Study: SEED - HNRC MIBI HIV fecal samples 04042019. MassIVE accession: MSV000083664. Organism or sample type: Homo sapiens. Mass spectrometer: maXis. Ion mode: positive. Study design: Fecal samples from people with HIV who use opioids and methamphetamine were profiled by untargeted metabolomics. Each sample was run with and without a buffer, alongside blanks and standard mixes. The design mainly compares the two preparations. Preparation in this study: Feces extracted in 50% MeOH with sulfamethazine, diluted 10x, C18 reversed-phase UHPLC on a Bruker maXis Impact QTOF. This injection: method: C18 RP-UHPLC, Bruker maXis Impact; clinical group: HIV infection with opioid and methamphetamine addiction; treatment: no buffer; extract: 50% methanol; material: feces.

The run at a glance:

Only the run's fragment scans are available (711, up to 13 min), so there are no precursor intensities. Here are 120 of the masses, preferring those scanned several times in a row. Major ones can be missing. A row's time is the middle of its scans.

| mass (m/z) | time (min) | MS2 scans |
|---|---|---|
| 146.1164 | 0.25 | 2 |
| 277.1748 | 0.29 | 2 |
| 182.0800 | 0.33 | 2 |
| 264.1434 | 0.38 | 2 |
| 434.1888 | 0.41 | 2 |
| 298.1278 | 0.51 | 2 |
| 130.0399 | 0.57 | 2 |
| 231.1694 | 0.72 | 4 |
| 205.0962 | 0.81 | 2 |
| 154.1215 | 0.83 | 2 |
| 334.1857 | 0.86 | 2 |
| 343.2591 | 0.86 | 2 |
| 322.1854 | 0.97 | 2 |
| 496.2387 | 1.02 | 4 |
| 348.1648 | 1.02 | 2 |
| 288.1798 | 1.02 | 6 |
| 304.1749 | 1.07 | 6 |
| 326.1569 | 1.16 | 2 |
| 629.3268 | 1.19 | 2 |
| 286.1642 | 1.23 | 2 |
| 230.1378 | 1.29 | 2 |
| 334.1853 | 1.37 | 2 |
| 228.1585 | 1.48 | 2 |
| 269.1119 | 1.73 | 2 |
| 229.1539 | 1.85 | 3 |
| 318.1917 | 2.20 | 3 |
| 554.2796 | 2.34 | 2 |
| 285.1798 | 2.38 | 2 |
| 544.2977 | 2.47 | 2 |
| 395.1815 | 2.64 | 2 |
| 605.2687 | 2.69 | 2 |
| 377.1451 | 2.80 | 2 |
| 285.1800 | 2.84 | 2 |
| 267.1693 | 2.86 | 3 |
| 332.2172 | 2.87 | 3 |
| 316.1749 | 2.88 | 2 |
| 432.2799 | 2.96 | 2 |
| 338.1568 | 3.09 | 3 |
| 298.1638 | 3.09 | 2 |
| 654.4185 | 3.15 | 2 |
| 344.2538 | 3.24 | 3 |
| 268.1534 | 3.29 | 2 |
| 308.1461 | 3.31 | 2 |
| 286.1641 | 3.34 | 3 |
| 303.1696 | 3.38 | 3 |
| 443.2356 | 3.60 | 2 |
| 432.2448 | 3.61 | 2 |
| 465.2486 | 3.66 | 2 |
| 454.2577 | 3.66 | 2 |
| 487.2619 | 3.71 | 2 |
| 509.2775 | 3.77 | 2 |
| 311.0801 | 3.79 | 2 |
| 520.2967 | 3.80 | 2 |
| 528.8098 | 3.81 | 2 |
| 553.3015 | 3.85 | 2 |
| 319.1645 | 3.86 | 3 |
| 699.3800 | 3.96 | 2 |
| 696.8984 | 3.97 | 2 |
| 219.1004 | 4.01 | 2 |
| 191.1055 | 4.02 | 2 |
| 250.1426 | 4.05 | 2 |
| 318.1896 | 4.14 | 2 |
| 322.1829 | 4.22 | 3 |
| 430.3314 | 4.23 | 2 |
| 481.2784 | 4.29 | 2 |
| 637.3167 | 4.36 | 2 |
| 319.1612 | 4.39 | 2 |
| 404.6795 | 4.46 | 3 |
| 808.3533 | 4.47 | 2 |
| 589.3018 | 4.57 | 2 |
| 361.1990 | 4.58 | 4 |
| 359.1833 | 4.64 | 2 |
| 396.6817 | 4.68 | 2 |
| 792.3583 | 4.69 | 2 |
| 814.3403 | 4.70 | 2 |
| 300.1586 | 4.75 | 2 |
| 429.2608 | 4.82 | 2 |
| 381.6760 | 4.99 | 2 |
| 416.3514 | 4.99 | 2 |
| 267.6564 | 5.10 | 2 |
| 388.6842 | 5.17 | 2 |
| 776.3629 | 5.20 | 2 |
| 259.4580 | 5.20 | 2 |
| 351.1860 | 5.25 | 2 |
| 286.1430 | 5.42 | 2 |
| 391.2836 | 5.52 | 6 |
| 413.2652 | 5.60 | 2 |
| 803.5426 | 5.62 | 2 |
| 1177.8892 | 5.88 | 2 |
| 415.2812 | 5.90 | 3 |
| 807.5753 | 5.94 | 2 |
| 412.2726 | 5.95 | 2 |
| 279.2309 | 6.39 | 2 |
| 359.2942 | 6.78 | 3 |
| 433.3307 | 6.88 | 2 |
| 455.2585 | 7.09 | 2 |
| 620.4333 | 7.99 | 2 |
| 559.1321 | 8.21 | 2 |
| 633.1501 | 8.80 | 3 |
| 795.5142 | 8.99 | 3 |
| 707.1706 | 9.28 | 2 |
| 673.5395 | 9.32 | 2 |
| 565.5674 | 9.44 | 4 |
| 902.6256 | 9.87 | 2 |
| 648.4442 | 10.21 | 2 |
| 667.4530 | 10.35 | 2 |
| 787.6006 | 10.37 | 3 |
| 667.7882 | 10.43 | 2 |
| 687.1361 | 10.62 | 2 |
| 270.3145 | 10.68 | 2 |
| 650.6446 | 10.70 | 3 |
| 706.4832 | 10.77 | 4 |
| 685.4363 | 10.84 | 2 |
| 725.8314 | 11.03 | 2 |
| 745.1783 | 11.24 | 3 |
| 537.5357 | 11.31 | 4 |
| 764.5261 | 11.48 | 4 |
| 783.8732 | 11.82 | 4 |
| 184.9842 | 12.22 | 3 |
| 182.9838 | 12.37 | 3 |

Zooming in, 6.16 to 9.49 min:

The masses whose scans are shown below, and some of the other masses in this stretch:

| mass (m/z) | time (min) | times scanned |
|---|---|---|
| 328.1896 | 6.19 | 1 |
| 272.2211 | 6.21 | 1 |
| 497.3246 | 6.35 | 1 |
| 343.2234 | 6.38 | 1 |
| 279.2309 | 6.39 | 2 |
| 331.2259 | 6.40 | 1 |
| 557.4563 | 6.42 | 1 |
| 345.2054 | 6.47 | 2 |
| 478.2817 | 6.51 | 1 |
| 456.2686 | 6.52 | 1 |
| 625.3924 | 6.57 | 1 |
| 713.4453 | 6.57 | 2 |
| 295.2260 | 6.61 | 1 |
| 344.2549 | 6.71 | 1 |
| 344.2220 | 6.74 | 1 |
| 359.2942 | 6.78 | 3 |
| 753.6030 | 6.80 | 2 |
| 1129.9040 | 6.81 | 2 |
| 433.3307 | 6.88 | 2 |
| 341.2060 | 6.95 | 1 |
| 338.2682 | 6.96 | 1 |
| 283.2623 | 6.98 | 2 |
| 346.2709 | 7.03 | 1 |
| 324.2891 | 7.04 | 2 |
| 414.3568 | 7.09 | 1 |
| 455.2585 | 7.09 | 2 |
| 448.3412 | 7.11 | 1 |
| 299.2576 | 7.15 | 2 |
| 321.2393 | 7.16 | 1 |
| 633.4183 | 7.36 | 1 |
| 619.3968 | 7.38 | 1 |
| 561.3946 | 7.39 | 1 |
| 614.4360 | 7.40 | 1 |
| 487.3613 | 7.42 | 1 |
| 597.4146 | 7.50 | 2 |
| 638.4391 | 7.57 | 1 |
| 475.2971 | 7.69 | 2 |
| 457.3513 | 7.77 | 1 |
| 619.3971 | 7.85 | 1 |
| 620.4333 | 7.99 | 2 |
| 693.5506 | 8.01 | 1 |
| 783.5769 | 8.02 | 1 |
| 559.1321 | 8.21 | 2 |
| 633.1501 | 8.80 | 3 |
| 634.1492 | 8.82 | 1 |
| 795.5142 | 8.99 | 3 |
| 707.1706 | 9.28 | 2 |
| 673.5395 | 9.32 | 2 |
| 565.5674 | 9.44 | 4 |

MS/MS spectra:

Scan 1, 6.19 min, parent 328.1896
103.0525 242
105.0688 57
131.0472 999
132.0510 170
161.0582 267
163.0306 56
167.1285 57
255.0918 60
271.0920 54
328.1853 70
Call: Ion formula C20H26NO3+; adduct and structure open.
Peak assignments: 103.0525 C8H7+; 105.0688 C8H9+; 131.0472 C9H7O+; 161.0582 C10H9O2+; 328.1853 precursor

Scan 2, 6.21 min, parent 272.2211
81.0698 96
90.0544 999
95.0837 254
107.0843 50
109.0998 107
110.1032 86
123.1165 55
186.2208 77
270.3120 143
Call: C15H29NO3, [M+H]+: CCCCCCCCCCCC(=O)NC(C)C(=O)O or an isomer (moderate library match). Could also be N-Dodecanoyl-N-methylglycine.
Peak assignments: 81.0698 C6H9+; 90.0544 C3H8NO2+; 95.0837 C7H11+; 109.0998 C8H13+; 123.1165 C9H15+

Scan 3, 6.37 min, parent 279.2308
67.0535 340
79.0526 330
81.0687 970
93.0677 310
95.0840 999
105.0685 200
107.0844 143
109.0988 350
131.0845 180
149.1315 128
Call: Probably FA 18:3, C18H30O2, as [M+H]+.
Peak assignments: 67.0535 C5H7+; 79.0526 C6H7+; 81.0687 C6H9+; 95.0840 C7H11+; 105.0685 C8H9+; 107.0844 C8H11+; 131.0845 C10H11+; 149.1315 C11H17+

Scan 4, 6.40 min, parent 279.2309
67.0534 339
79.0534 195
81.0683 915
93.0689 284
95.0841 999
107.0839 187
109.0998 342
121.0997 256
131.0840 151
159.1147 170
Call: Ion formula C18H31O2+; adduct and structure open.
Peak assignments: 67.0534 C5H7+; 79.0534 C6H7+; 81.0683 C6H9+; 93.0689 C7H9+; 95.0841 C7H11+; 107.0839 C8H11+; 109.0998 C8H13+; 121.0997 C9H13+; 131.0840 C10H11+

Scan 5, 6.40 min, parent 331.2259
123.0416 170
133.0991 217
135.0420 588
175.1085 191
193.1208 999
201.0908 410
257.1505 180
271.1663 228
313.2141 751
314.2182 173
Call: Ion formula C21H31O3+; adduct and structure open.
Peak assignments: 133.0991 C10H13+; 135.0420 C8H7O2+; 193.1208 C12H17O2+; 257.1505 C17H21O2+ loss of C4H10O; 271.1663 C18H23O2+ loss of C3H8O; 313.2141 C21H29O2+ loss of H2O

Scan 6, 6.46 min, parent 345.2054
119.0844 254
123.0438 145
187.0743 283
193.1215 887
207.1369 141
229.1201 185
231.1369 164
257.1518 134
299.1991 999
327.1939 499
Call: C21H28O4, [M+H]+: 11-Nor-9-carboxy-.DELTA.9-THC or an isomer (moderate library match). CCCCCc1cc(O)c2c(c1)OC(C)(C)C1CCC(C(=O)O)=CC21. (Organoheterocyclic compounds > Benzopyrans).
Peak assignments: 119.0844 C9H11+; 123.0438 C7H7O2+; 187.0743 C12H11O2+; 193.1215 C12H17O2+; 229.1201 C15H17O2+; 231.1369 C15H19O2+; 257.1518 C17H21O2+ loss of C4H8O2; 299.1991 C20H27O2+ loss of CH2O2; 327.1939 C21H27O3+ loss of H2O

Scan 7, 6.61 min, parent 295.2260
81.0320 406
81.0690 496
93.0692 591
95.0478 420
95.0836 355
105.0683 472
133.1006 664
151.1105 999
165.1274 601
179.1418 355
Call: Tentatively the lipid FA 18:3;O (C18H30O3, [M+H]+).
Peak assignments: 81.0320 C5H5O+; 81.0690 C6H9+; 93.0692 C7H9+; 95.0478 C6H7O+; 105.0683 C8H9+; 133.1006 C10H13+; 151.1105 C10H15O+; 179.1418 C12H19O+

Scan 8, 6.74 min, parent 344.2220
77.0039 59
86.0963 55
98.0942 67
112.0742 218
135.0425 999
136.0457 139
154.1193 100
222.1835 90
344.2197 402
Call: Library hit: Piperolein B; C21H29NO3; [M+H]+; c1c(C=CCCCCCCC(=O)N2CCCCC2)ccc2c1OCO2.
Peak assignments: 86.0963 C5H12N+ (*N1CCCCC1); 112.0742 C6H10NO+ (*C(=O)N1CCCCC1); 135.0425 C8H7O2+; 222.1835 C14H24NO+ (*C=CCCCCCCC(=O)N1CCCCC1); 344.2197 precursor

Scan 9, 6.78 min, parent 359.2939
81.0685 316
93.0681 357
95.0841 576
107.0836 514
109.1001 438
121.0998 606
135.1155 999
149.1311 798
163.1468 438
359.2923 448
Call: Ion formula C24H39O2+; adduct and structure open. Likely class: Steroids and steroid derivatives.
Peak assignments: 81.0685 C6H9+; 93.0681 C7H9+; 95.0841 C7H11+; 107.0836 C8H11+; 109.1001 C8H13+; 121.0998 C9H13+; 135.1155 C10H15+; 149.1311 C11H17+; 163.1468 C12H19+; 359.2923 precursor

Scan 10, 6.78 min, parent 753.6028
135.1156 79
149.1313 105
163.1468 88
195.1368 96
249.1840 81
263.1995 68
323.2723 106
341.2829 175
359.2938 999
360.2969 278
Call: Ion formula C48H81O6+; adduct and structure open.

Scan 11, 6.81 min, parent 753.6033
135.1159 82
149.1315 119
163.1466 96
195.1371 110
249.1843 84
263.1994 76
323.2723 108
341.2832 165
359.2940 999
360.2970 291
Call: Ion formula C48H81O6+; adduct and structure open.

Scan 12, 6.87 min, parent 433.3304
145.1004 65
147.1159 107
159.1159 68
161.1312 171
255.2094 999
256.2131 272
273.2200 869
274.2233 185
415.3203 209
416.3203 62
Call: Ion formula C27H45O4+; adduct and structure open.
Peak assignments: 145.1004 C11H13+; 147.1159 C11H15+; 159.1159 C12H15+; 161.1312 C12H17+; 255.2094 C19H27+; 273.2200 C19H29O+

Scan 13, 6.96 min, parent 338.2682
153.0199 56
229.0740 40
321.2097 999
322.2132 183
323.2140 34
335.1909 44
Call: Best ion formula, uncertain: C20H36NO3+. Some main peaks are unassigned, so the spectrum may be mixed.

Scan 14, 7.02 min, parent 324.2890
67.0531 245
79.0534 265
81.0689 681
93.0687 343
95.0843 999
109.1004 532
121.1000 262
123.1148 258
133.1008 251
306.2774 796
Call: Ion formula C20H38NO2+; adduct and structure open.
Peak assignments: 67.0531 C5H7+; 79.0534 C6H7+; 81.0689 C6H9+; 93.0687 C7H9+; 95.0843 C7H11+; 109.1004 C8H13+; 121.1000 C9H13+; 123.1148 C9H15+; 133.1008 C10H13+; 306.2774 C20H36NO+ loss of H2O

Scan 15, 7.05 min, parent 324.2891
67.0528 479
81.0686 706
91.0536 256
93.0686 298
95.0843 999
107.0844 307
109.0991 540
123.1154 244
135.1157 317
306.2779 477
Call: Ion C20H38NO2+, likely [M+H]+ of C20H37NO2; structure open.
Peak assignments: 67.0528 C5H7+; 81.0686 C6H9+; 91.0536 C7H7+; 93.0686 C7H9+; 95.0843 C7H11+; 107.0844 C8H11+; 123.1154 C9H15+; 135.1157 C10H15+; 306.2779 C20H36NO+ loss of H2O

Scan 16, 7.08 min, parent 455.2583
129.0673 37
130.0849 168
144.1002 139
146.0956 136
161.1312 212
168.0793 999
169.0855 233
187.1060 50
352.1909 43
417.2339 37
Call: Small ions: 161.1312 C12H17+, 146.0956 C10H12N+.

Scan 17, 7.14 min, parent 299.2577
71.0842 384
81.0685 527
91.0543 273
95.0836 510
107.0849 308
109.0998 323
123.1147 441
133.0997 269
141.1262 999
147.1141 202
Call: Tentatively 10-Oxooctadecanoic acid, CCCCCCCCC(=O)CCCCCCCCC(=O)O (C18H34O3, [M+H]+). Likely class: Fatty Acyls.
Peak assignments: 71.0842 C5H11+; 81.0685 C6H9+; 91.0543 C7H7+; 107.0849 C8H11+; 109.0998 C8H13+; 133.0997 C10H13+; 141.1262 C9H17O+
Chance of each structure for C18H34O3 [M+H]+: 10-Oxooctadecanoic acid, CCCCCCCCC(=O)CCCCCCCCC(=O)O 65%; other 35%

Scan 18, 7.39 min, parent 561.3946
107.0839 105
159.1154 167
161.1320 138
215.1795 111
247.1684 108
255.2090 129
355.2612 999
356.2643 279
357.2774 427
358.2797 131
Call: Small ions: 161.1320 C12H17+, 159.1154 C12H15+, 107.0839 C8H11+.

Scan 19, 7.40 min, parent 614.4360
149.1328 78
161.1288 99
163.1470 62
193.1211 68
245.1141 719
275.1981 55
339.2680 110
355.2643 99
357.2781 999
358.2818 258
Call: Small ions: 163.1470 C12H19+.

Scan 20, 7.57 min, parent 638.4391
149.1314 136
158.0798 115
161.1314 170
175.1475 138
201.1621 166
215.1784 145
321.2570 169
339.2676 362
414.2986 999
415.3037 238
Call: Ion C39H60NO6+, likely [M+H]+ of C39H59NO6; structure open.
Peak assignments: 149.1314 C11H17+; 158.0798 C7H12NO3+; 161.1314 C12H17+; 175.1475 C13H19+; 201.1621 C15H21+; 215.1784 C16H23+; 414.2986 C26H40NO3+
Chance of each structure for C39H59NO6 [M+H]+: CC(C)Cc1ccc(C(C)C(=O)OC2CCC3(C)C(C2)CC(O)C2C3CCC3(C)C(C(C)CCC(=O)NCC(=O)O)CCC23)cc1 (in silico) 14%; CC(C)Cc1ccc(C(C)C(=O)OC2CC3CC(O)CCC3(C)C3CCC4(C)C(C(C)CCC(=O)NCC(=O)O)CCC4C23)cc1 (in silico) 4%; other 82%

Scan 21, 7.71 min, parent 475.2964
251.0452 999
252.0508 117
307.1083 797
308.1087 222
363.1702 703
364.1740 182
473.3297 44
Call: Ion C28H44O4P+, likely [M+H]+ of C28H43O4P; structure open.
Peak assignments: 251.0452 C12H12O4P+; 307.1083 C16H20O4P+; 363.1702 C20H28O4P+

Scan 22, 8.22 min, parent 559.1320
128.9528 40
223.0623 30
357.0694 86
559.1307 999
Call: Reads as siloxane background ion. This scan alone may not settle the call.

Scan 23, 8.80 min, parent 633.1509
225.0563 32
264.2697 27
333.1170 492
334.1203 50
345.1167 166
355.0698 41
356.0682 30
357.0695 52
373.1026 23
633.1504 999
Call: Reads as siloxane background ion. This scan alone may not settle the call.

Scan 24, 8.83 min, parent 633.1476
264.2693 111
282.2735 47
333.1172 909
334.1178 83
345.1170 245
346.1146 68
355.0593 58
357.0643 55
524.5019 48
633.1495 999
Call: Reads as siloxane background ion. This scan alone may not settle the call.

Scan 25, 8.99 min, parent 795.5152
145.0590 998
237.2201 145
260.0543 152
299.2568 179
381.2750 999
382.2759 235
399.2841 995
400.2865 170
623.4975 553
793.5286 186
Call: Small ions: 145.0590 C5H9N2O3+.

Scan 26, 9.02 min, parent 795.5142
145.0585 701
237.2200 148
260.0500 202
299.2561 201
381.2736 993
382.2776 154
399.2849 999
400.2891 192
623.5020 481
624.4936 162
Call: Best ion formula, uncertain: C42H77NaO10P+. Another ion of the same compound would help confirm this.
Peak assignments: 237.2200 C16H29O+; 299.2561 C18H35O3+

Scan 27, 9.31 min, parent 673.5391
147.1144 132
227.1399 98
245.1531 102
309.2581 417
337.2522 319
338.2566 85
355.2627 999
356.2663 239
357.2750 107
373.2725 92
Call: Ion formula C42H73O6+; adduct and structure open. This scan alone may not settle the call.

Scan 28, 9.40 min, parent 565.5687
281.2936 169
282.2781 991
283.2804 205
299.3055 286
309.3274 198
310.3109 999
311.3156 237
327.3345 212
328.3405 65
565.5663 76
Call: Best ion formula, uncertain: C36H73N2O2+. The call may need more than this one scan.

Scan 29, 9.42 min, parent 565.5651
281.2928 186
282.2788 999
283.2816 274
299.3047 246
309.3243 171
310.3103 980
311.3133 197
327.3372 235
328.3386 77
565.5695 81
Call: Best ion formula, uncertain: C36H73N2O2+. The call may need more than this one scan.

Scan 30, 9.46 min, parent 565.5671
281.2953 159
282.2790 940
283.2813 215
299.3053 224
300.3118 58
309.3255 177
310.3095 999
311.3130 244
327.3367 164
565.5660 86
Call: Best ion formula, uncertain: C36H73N2O2+. The call may need more than this one scan.

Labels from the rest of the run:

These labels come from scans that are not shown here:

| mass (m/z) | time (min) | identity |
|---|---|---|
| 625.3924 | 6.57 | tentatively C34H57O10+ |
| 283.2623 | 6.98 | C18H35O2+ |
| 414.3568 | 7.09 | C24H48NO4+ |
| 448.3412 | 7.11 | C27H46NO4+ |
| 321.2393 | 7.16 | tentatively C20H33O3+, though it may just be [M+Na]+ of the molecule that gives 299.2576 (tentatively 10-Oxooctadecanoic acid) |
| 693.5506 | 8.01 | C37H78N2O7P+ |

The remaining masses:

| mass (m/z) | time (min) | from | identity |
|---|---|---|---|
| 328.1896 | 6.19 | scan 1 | C20H26NO3+ |
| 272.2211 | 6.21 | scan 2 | tentatively CCCCCCCCCCCC(=O)NC(C)C(=O)O or an isomer, C15H29NO3 [M+H]+ |
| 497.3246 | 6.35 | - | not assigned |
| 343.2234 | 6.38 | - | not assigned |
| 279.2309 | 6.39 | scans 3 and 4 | likely FA 18:3, C18H30O2 [M+H]+ |
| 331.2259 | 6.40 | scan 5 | C21H31O3+ |
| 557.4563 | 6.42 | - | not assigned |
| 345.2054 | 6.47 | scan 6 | tentatively 11-Nor-9-carboxy-.DELTA.9-THC or an isomer, C21H28O4 [M+H]+ |
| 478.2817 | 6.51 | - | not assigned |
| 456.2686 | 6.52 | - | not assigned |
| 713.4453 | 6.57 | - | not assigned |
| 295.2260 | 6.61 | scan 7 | tentatively FA 18:3;O, C18H30O3 [M+H]+ |
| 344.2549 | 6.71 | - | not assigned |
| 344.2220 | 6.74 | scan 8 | putatively Piperolein B, C21H29NO3 [M+H]+ |
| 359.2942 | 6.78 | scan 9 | C24H39O2+ |
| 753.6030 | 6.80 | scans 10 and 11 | probably C48H81O6+ |
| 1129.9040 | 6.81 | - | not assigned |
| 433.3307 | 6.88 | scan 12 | C27H45O4+ |
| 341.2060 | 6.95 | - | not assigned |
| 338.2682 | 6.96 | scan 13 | tentatively C20H36NO3+ (the spectrum may be mixed) |
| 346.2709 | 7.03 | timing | probably [M+Na]+ of the molecule that gives 324.2891 (C20H37NO2) |
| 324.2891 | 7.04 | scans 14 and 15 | probably C20H37NO2 [M+H]+ |
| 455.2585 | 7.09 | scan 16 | not assigned |
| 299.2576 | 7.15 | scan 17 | tentatively 10-Oxooctadecanoic acid, C18H34O3 [M+H]+ |
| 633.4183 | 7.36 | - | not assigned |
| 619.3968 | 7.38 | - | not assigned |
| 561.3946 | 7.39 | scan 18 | not assigned |
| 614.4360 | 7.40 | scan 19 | not assigned |
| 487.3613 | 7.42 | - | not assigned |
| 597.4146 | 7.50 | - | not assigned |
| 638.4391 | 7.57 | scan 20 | probably C39H59NO6 [M+H]+ |
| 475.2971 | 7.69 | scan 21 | probably C28H43O4P [M+H]+ |
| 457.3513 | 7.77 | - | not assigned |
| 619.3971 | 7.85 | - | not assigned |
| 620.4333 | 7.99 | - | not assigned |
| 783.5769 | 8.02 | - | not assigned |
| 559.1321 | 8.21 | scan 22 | probably a siloxane background ion |
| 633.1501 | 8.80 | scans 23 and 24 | probably a siloxane background ion |
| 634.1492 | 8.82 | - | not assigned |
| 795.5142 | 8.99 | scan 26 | tentatively C42H77NaO10P+ |
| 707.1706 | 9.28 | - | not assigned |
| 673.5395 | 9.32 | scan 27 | probably C42H73O6+ |
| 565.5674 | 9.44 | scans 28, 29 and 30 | tentatively C36H73N2O2+ |

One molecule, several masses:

- At 7.04 min, 2 masses probably come from one molecule, C20H37NO2: 324.2891 [M+H]+ and 346.2709 [M+Na]+.